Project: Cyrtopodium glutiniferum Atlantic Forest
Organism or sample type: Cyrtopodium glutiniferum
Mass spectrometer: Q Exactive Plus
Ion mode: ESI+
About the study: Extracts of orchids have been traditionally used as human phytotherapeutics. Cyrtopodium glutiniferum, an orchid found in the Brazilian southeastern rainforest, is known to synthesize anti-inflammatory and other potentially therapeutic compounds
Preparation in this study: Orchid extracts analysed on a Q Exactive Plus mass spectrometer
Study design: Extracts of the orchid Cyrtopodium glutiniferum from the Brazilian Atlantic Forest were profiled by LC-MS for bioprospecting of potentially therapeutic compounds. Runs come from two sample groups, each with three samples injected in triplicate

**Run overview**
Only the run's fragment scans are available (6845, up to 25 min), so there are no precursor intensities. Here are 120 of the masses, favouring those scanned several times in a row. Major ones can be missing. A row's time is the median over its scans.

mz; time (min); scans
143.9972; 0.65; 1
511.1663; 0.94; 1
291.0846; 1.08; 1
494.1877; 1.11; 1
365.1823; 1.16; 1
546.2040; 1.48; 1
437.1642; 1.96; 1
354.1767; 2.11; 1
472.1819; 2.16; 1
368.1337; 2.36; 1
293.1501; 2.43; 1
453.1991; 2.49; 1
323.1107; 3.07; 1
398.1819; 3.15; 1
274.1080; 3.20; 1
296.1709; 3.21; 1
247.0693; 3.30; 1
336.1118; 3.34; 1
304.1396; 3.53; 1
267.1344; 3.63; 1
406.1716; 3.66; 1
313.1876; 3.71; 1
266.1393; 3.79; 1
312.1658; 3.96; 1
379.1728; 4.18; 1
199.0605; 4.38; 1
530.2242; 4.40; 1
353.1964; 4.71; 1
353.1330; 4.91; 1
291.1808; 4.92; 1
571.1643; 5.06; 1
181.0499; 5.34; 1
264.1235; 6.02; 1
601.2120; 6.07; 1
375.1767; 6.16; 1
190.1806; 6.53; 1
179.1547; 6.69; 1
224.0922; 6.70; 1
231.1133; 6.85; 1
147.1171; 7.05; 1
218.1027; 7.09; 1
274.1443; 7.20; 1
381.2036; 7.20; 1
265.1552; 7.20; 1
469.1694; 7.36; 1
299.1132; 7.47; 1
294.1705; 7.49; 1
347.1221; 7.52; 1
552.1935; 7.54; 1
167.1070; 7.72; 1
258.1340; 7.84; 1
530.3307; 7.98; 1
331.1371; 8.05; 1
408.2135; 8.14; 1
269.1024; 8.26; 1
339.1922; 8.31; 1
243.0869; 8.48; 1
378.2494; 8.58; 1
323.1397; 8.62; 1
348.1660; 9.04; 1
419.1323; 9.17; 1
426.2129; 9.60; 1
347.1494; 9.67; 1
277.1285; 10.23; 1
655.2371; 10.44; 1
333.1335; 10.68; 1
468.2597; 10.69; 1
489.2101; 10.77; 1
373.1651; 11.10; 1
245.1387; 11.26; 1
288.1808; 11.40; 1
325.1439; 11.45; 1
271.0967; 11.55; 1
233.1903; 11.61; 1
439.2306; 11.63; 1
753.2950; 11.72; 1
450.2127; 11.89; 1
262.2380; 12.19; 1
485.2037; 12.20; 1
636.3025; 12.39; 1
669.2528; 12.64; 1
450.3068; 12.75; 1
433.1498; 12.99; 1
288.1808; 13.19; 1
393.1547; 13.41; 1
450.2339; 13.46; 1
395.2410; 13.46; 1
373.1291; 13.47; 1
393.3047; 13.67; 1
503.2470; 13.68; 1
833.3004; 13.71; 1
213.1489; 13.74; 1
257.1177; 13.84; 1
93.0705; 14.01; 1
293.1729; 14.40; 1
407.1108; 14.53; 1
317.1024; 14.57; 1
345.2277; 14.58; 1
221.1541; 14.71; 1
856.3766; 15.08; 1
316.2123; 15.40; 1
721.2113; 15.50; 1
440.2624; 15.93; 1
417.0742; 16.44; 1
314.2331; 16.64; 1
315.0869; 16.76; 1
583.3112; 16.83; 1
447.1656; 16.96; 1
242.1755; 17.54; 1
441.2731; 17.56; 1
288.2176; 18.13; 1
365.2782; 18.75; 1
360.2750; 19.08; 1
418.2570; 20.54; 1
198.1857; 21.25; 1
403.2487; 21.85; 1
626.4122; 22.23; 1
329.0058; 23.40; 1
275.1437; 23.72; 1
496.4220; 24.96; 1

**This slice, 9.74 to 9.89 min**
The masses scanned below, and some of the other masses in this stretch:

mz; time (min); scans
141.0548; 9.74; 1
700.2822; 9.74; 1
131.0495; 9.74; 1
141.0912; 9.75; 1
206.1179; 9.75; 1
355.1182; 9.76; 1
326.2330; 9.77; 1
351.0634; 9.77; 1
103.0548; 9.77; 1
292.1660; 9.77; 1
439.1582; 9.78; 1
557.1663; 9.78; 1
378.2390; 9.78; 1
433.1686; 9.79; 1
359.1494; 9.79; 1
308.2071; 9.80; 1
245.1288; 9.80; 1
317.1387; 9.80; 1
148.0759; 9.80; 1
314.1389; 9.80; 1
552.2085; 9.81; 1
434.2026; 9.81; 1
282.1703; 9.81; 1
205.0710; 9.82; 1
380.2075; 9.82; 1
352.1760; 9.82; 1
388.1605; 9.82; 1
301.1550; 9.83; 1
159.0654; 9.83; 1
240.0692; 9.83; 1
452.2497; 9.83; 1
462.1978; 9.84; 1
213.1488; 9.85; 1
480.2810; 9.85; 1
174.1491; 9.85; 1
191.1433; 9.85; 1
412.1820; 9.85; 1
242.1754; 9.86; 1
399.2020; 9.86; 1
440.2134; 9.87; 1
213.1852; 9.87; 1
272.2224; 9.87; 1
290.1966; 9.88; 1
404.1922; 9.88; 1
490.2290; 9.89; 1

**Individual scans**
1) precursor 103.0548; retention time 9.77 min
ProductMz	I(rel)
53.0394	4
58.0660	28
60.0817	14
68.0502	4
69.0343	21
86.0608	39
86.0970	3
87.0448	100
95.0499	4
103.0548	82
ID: Composition C8H7+; not identified further. Possibly formed in the source. Some main peaks are unassigned, so the spectrum may be mixed.

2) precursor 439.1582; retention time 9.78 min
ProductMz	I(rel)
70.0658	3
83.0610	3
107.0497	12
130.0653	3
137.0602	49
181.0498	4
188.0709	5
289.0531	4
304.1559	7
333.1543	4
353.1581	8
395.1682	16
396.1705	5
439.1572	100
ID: C19H28NaO10+; most likely C19H28O10 as [M+Na]+. No structure assigned. This ion alone may not settle the call. (p = 0.91).
Fragment ions:
  107.0497 C7H7O+
  137.0602 C8H9O2+
  181.0498 C9H9O4+
  353.1581 C16H26NaO7+
  439.1572 precursor

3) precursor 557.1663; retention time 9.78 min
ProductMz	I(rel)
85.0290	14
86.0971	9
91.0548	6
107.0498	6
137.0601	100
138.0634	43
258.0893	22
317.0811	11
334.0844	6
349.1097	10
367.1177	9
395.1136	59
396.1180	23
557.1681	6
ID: Ion formula probably C28H29O12+. (p = 0.67).
Fragment ions:
  85.0290 C4H5O2+
  91.0548 C7H7+
  107.0498 C7H7O+
  137.0601 C8H9O2+
  258.0893 C15H14O4+•
  349.1097 C21H17O5+
  395.1136 C22H19O7+
  557.1681 precursor

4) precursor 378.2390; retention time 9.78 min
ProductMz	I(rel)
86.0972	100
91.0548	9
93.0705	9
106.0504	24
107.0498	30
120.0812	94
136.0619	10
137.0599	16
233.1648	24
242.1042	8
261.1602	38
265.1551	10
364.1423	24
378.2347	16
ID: C20H32N3O4+; most likely C20H31N3O4 as [M+H]+. No structure assigned. (p = 0.98).
Fragment ions:
  86.0972 C5H12N+
  91.0548 C7H7+
  93.0705 C7H9+
  106.0504 C3H8NO3+
  107.0498 C7H7O+
  120.0812 C8H10N+
  136.0619 C4H10NO4+
  137.0599 C8H9O2+
  261.1602 C15H21N2O2+
  265.1551 C14H21N2O3+
Chance of each structure for C20H31N3O4 [M+H]+:
  Ile-Phe-Val, CCC(C)C(N)C(=O)NC(Cc1ccccc1)C(=O)NC(C(=O)O)C(C)C: 0.12
  something else: 0.88

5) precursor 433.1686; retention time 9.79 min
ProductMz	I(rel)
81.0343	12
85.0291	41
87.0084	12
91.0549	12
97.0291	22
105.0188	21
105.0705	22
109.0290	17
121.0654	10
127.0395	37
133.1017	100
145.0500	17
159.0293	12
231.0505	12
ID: Fragments with one fitting formula: 133.1017 C10H13+, 127.0395 C6H7O3+, 121.0654 C8H9O+, 109.0290 C6H5O2+, 105.0705 C8H9+, 105.0188 C3H5O4+, 97.0291 C5H5O2+, 91.0549 C7H7+, 87.0084 C3H3O3+, 85.0291 C4H5O2+, 81.0343 C5H5O+. Tentative formulas, best first: C17H30NaO11+, score 0.48; C23H29O6S+, score 0.28. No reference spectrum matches.

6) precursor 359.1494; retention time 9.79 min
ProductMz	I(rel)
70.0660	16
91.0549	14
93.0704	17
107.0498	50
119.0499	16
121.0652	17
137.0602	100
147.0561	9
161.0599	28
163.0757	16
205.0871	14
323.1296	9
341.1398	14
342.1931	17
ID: Ion C20H23O6+; neutral C20H22O6, RDBE 10; structure open.
Fragment ions:
  91.0549 C7H7+
  93.0704 C7H9+
  107.0498 C7H7O+
  119.0499 C8H7O+
  121.0652 C8H9O+
  137.0602 C8H9O2+
  161.0599 C10H9O2+
  163.0757 C10H11O2+
  205.0871 C12H13O3+
  323.1296 C20H19O4+
  341.1398 C20H21O5+

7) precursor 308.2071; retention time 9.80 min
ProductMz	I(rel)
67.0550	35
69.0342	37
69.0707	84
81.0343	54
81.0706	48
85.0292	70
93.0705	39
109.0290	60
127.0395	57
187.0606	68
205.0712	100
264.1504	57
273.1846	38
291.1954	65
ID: Fragments with one fitting formula: 93.0705 C7H9+, 85.0292 C4H5O2+, 81.0706 C6H9+, 81.0343 C5H5O+, 69.0707 C5H9+, 69.0342 C4H5O+, 67.0550 C5H7+. Formula: undetermined. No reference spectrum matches.

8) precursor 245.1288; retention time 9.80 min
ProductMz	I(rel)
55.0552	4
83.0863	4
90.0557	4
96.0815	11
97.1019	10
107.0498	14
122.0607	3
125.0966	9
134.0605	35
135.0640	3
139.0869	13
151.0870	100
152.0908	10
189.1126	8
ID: C14H17N2O2+; most likely C14H16N2O2 as [M+H]+. No structure assigned. (p = 0.98).
Fragment ions:
  96.0815 C6H10N+
  97.1019 C7H13+
  107.0498 C7H7O+
  125.0966 C8H13O+
  134.0605 C8H8NO+
  139.0869 C7H11N2O+
  151.0870 C8H11N2O+

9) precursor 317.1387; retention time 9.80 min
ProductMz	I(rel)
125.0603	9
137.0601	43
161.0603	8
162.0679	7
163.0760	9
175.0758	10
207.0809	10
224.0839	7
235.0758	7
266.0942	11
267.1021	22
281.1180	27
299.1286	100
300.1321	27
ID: Composition C18H21O5+; not identified further. (p = 1.00).
Fragment ions:
  125.0603 C7H9O2+
  137.0601 C8H9O2+
  161.0603 C10H9O2+
  163.0760 C10H11O2+
  175.0758 C11H11O2+
  207.0809 C15H11O+
  235.0758 C16H11O2+
  266.0942 C17H14O3+•
  267.1021 C17H15O3+
  281.1180 C18H17O3+
  299.1286 C18H19O4+

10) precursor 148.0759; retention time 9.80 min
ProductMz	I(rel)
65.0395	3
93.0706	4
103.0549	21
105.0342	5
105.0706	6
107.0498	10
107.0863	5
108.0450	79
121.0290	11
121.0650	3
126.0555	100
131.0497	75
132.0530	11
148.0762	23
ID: Composition C9H10NO+; not identified further. (p = 0.97).
Fragment ions:
  93.0706 C7H9+
  103.0549 C8H7+
  105.0342 C7H5O+
  105.0706 C8H9+
  107.0498 C7H7O+
  108.0450 C6H6NO+
  131.0497 C9H7O+
  148.0762 precursor
Chance of each structure for C9H11NO2 [M+H-H2O]+:
  2-ethoxybenzamide, CCOc1ccccc1C(N)=O: 0.21
  something else: 0.79

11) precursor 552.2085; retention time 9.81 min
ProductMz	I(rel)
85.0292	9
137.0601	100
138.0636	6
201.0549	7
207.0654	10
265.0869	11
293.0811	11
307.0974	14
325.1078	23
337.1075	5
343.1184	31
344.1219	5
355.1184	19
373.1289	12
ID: Tentatively Aegineoside, COc1cc(C2Oc3c(OC)cc(C=CC(=O)O)cc3C2CO)ccc1OC1OC(CO)C(O)C(O)C1O or a related isomer (C26H30O12, [M+NH4]+). (p = 0.51).
Fragment ions:
  85.0292 C4H5O2+
  137.0601 C8H9O2+
  201.0549 C12H9O3+
  207.0654 C11H11O4+
  265.0869 C17H13O3+
  325.1078 C19H17O5+
  343.1184 C19H19O6+
  355.1184 C20H19O6+

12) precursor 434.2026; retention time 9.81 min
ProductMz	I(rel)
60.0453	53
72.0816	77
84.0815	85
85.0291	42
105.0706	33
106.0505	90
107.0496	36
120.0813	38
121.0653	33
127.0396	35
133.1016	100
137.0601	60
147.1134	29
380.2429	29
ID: Comes out with scan 2, and together they fit one molecule, C19H28O10, as [M+Na]+ there and [M+NH4]+ here. So this ion is probably C19H32NO10+.
Fragment ions:
  85.0291 C4H5O2+
  105.0706 C8H9+
  107.0496 C7H7O+
  121.0653 C8H9O+
  127.0396 C6H7O3+
  133.1016 C10H13+
  137.0601 C8H9O2+

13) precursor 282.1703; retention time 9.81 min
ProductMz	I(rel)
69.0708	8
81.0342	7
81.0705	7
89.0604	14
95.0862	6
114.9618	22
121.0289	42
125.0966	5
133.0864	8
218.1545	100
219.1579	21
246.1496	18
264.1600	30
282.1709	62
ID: Composition C15H24NO4+; not identified further. (p = 1.00).
Fragment ions:
  69.0708 C5H9+
  81.0342 C5H5O+
  81.0705 C6H9+
  95.0862 C7H11+
  121.0289 C7H5O2+
  125.0966 C8H13O+
  218.1545 C14H20NO+
  246.1496 C15H20NO2+
  264.1600 C15H22NO3+
  282.1709 precursor

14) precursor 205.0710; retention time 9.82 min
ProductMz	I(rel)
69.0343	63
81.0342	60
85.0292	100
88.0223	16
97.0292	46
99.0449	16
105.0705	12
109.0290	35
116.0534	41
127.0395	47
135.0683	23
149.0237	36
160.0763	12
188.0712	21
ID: Composition C8H13O6+; not identified further. (p = 0.99).
Fragment ions:
  69.0343 C4H5O+
  81.0342 C5H5O+
  85.0292 C4H5O2+
  97.0292 C5H5O2+
  99.0449 C5H7O2+
  109.0290 C6H5O2+
  127.0395 C6H7O3+

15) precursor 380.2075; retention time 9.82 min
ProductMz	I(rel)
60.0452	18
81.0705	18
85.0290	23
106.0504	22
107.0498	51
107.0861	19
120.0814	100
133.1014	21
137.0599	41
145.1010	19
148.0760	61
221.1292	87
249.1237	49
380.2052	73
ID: Fragments with one fitting formula: 148.0760 C9H10NO+, 133.1014 C10H13+, 120.0814 C8H10N+, 107.0861 C8H11+, 107.0498 C7H7O+, 106.0504 C3H8NO3+, 85.0290 C4H5O2+, 81.0705 C6H9+. Formula: undetermined. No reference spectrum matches.

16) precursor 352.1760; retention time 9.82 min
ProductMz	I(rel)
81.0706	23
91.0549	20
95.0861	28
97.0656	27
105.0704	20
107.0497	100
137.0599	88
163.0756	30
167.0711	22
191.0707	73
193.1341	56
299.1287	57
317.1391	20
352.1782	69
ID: Ion formula probably C18H26NO6+. (p = 0.81).
Fragment ions:
  81.0706 C6H9+
  91.0549 C7H7+
  95.0861 C7H11+
  97.0656 C6H9O+
  105.0704 C8H9+
  107.0497 C7H7O+
  137.0599 C8H9O2+
  163.0756 C10H11O2+
  167.0711 C9H11O3+
  191.0707 C11H11O3+
  299.1287 C18H19O4+
  317.1391 C18H21O5+
  352.1782 precursor

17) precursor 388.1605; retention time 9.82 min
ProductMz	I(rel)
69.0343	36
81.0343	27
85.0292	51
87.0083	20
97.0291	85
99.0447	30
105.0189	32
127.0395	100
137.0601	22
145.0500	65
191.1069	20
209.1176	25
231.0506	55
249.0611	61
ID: C17H26NO9+; most likely C17H22O9 as [M+NH4]+. No structure assigned. (p = 0.97). Class: Organooxygen compounds.
Fragment ions:
  69.0343 C4H5O+
  81.0343 C5H5O+
  85.0292 C4H5O2+
  87.0083 C3H3O3+
  97.0291 C5H5O2+
  99.0447 C5H7O2+
  105.0189 C3H5O4+
  127.0395 C6H7O3+
  137.0601 C8H9O2+
  145.0500 C6H9O4+
  191.1069 C12H15O2+
  209.1176 C12H17O3+
  231.0506 C9H11O7+
  249.0611 C9H13O8+
Chance of each structure for C17H22O9 [M+NH4]+:
  O=C(O)CC(=O)OCC1OC(OCCc2ccccc2)C(O)C(O)C1O (in silico): 0.19
  something else: 0.81

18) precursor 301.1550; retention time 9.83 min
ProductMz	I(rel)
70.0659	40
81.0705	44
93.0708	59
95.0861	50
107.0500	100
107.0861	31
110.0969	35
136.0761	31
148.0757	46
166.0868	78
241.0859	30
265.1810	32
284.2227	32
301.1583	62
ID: Fragments with one fitting formula: 136.0761 C8H10NO+, 110.0969 C7H12N+, 107.0861 C8H11+, 107.0500 C7H7O+, 95.0861 C7H11+, 93.0708 C7H9+, 81.0705 C6H9+, 70.0659 C4H8N+. Tentative formulas, best first: C17H21N2O3+, score 0.45. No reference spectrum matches.

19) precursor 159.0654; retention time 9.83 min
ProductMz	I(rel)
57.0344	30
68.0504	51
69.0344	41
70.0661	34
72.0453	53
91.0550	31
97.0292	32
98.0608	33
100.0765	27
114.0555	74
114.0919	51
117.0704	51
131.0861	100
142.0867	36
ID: Fragments with one fitting formula: 114.0555 C5H8NO2+, 98.0608 C5H8NO+, 97.0292 C5H5O2+, 91.0550 C7H7+. Formula: undetermined. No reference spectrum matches.

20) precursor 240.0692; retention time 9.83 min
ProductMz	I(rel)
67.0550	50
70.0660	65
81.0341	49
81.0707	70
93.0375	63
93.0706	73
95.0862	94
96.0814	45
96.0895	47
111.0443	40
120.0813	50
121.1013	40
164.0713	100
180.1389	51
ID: Ion formula probably C11H14NO3S+. (p = 0.58).
Fragment ions:
  67.0550 C5H7+
  70.0660 C4H8N+
  81.0341 C5H5O+
  81.0707 C6H9+
  93.0375 C3H9OS+
  93.0706 C7H9+
  95.0862 C7H11+
  96.0814 C6H10N+
  111.0443 C6H7O2+
  120.0813 C8H10N+
  121.1013 C9H13+
  164.0713 C9H10NO2+

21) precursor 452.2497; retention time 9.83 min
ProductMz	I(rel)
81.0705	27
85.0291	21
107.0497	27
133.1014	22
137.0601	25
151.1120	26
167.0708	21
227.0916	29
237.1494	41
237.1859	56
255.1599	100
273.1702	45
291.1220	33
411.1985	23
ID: C20H38NO10+; most likely C20H34O10 as [M+NH4]+. No structure assigned. (p = 0.88).
Fragment ions:
  81.0705 C6H9+
  85.0291 C4H5O2+
  107.0497 C7H7O+
  133.1014 C10H13+
  137.0601 C8H9O2+
  151.1120 C10H15O+
  167.0708 C9H11O3+
  227.0916 C11H15O5+
  237.1494 C14H21O3+
  237.1859 C15H25O2+
  255.1599 C14H23O4+
  273.1702 C14H25O5+

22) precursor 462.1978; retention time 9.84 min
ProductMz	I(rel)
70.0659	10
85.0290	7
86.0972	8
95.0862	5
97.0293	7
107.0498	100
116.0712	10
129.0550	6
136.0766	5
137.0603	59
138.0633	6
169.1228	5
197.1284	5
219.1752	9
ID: Composition C20H32NO11+; not identified further. (p = 0.94).
Fragment ions:
  85.0290 C4H5O2+
  95.0862 C7H11+
  97.0293 C5H5O2+
  107.0498 C7H7O+
  129.0550 C6H9O3+
  137.0603 C8H9O2+
  169.1228 C10H17O2+
  219.1752 C15H23O+

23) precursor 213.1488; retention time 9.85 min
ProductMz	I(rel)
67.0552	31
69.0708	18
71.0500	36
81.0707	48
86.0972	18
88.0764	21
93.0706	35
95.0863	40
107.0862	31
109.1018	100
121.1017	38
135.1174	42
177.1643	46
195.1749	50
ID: Fragments with one fitting formula: 135.1174 C10H15+, 121.1017 C9H13+, 109.1018 C8H13+, 107.0862 C8H11+, 95.0863 C7H11+, 93.0706 C7H9+, 81.0707 C6H9+, 71.0500 C4H7O+. Formula: undetermined. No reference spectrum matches.

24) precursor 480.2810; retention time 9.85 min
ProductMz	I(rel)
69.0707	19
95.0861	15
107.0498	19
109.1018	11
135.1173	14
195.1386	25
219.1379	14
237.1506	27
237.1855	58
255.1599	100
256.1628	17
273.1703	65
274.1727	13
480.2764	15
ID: Fragments with one fitting formula: 135.1173 C10H15+, 109.1018 C8H13+, 107.0498 C7H7O+, 95.0861 C7H11+, 69.0707 C5H9+. Formula: undetermined. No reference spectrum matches.

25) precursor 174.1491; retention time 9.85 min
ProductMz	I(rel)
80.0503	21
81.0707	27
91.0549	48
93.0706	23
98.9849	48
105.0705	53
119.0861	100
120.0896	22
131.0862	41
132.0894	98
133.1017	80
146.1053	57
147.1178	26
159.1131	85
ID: C9H20NO2+; most likely C9H19NO2 as [M+H]+. No structure assigned. Some main peaks are unassigned, so the spectrum may be mixed.

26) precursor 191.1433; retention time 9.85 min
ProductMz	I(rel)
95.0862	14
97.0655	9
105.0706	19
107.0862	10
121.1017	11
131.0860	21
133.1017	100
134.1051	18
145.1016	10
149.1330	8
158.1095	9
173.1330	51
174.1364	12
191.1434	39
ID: Composition C13H19O+; not identified further. (p = 1.00).
Fragment ions:
  95.0862 C7H11+
  97.0655 C6H9O+
  105.0706 C8H9+
  107.0862 C8H11+
  121.1017 C9H13+
  131.0860 C10H11+
  133.1017 C10H13+
  145.1016 C11H13+
  149.1330 C11H17+
  173.1330 C13H17+
  191.1434 precursor

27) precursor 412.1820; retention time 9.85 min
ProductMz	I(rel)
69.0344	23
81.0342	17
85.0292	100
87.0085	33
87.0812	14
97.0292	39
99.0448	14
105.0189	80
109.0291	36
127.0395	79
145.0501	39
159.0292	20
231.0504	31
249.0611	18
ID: C16H30NO11+; most likely C16H26O11 as [M+NH4]+. No structure assigned. (p = 0.98).
Fragment ions:
  69.0344 C4H5O+
  81.0342 C5H5O+
  85.0292 C4H5O2+
  87.0085 C3H3O3+
  87.0812 C5H11O+
  97.0292 C5H5O2+
  99.0448 C5H7O2+
  105.0189 C3H5O4+
  109.0291 C6H5O2+
  127.0395 C6H7O3+
  145.0501 C6H9O4+
  159.0292 C6H7O5+
  249.0611 C9H13O8+

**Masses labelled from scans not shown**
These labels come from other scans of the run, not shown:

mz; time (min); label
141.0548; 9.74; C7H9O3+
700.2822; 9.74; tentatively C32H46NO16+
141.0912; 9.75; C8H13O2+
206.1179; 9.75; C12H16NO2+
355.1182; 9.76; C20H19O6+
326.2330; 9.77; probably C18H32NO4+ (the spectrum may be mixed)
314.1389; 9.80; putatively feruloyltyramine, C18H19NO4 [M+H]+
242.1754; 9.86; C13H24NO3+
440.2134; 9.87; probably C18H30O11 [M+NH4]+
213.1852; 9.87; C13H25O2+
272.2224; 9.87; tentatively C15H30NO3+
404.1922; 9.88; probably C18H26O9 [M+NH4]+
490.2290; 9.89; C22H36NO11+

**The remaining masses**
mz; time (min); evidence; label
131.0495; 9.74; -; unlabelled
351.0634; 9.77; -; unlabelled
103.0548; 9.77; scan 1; probably C8H7+ (the spectrum may be mixed)
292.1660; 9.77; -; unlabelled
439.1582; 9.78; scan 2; probably C19H28O10 [M+Na]+
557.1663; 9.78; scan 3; tentatively C28H29O12+
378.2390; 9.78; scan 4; probably C20H31N3O4 [M+H]+
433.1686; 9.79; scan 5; unlabelled
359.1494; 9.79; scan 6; C20H23O6+
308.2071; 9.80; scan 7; unlabelled
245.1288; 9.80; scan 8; probably C14H16N2O2 [M+H]+
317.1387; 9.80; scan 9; C18H21O5+
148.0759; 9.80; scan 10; C9H10NO+
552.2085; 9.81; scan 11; tentatively Aegineoside or an isomer, C26H30O12 [M+NH4]+
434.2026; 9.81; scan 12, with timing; probably [M+NH4]+ of the molecule that gives 439.1582 (C19H28O10)
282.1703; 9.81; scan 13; C15H24NO4+
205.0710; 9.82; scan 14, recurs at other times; C8H13O6+ (perhaps background, or a peak's tail)
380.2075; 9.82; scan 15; unlabelled
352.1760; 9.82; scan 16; tentatively C18H26NO6+
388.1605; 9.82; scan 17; probably C17H22O9 [M+NH4]+
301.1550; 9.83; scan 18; unlabelled
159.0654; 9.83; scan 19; unlabelled
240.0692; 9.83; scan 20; tentatively C11H14NO3S+
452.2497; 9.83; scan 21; probably C20H34O10 [M+NH4]+
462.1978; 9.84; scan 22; C20H32NO11+
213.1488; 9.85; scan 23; unlabelled
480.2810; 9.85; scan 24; unlabelled
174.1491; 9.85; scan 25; probably C9H19NO2 [M+H]+ (the spectrum may be mixed)
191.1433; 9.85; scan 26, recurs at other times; C13H19O+ (perhaps background, or a peak's tail)
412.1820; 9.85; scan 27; probably C16H26O11 [M+NH4]+
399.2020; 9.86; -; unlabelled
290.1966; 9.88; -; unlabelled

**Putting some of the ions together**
- At 9.78 min, 2 masses probably come from one molecule, C19H28O10: 439.1582 [M+Na]+ and 434.2026 [M+NH4]+.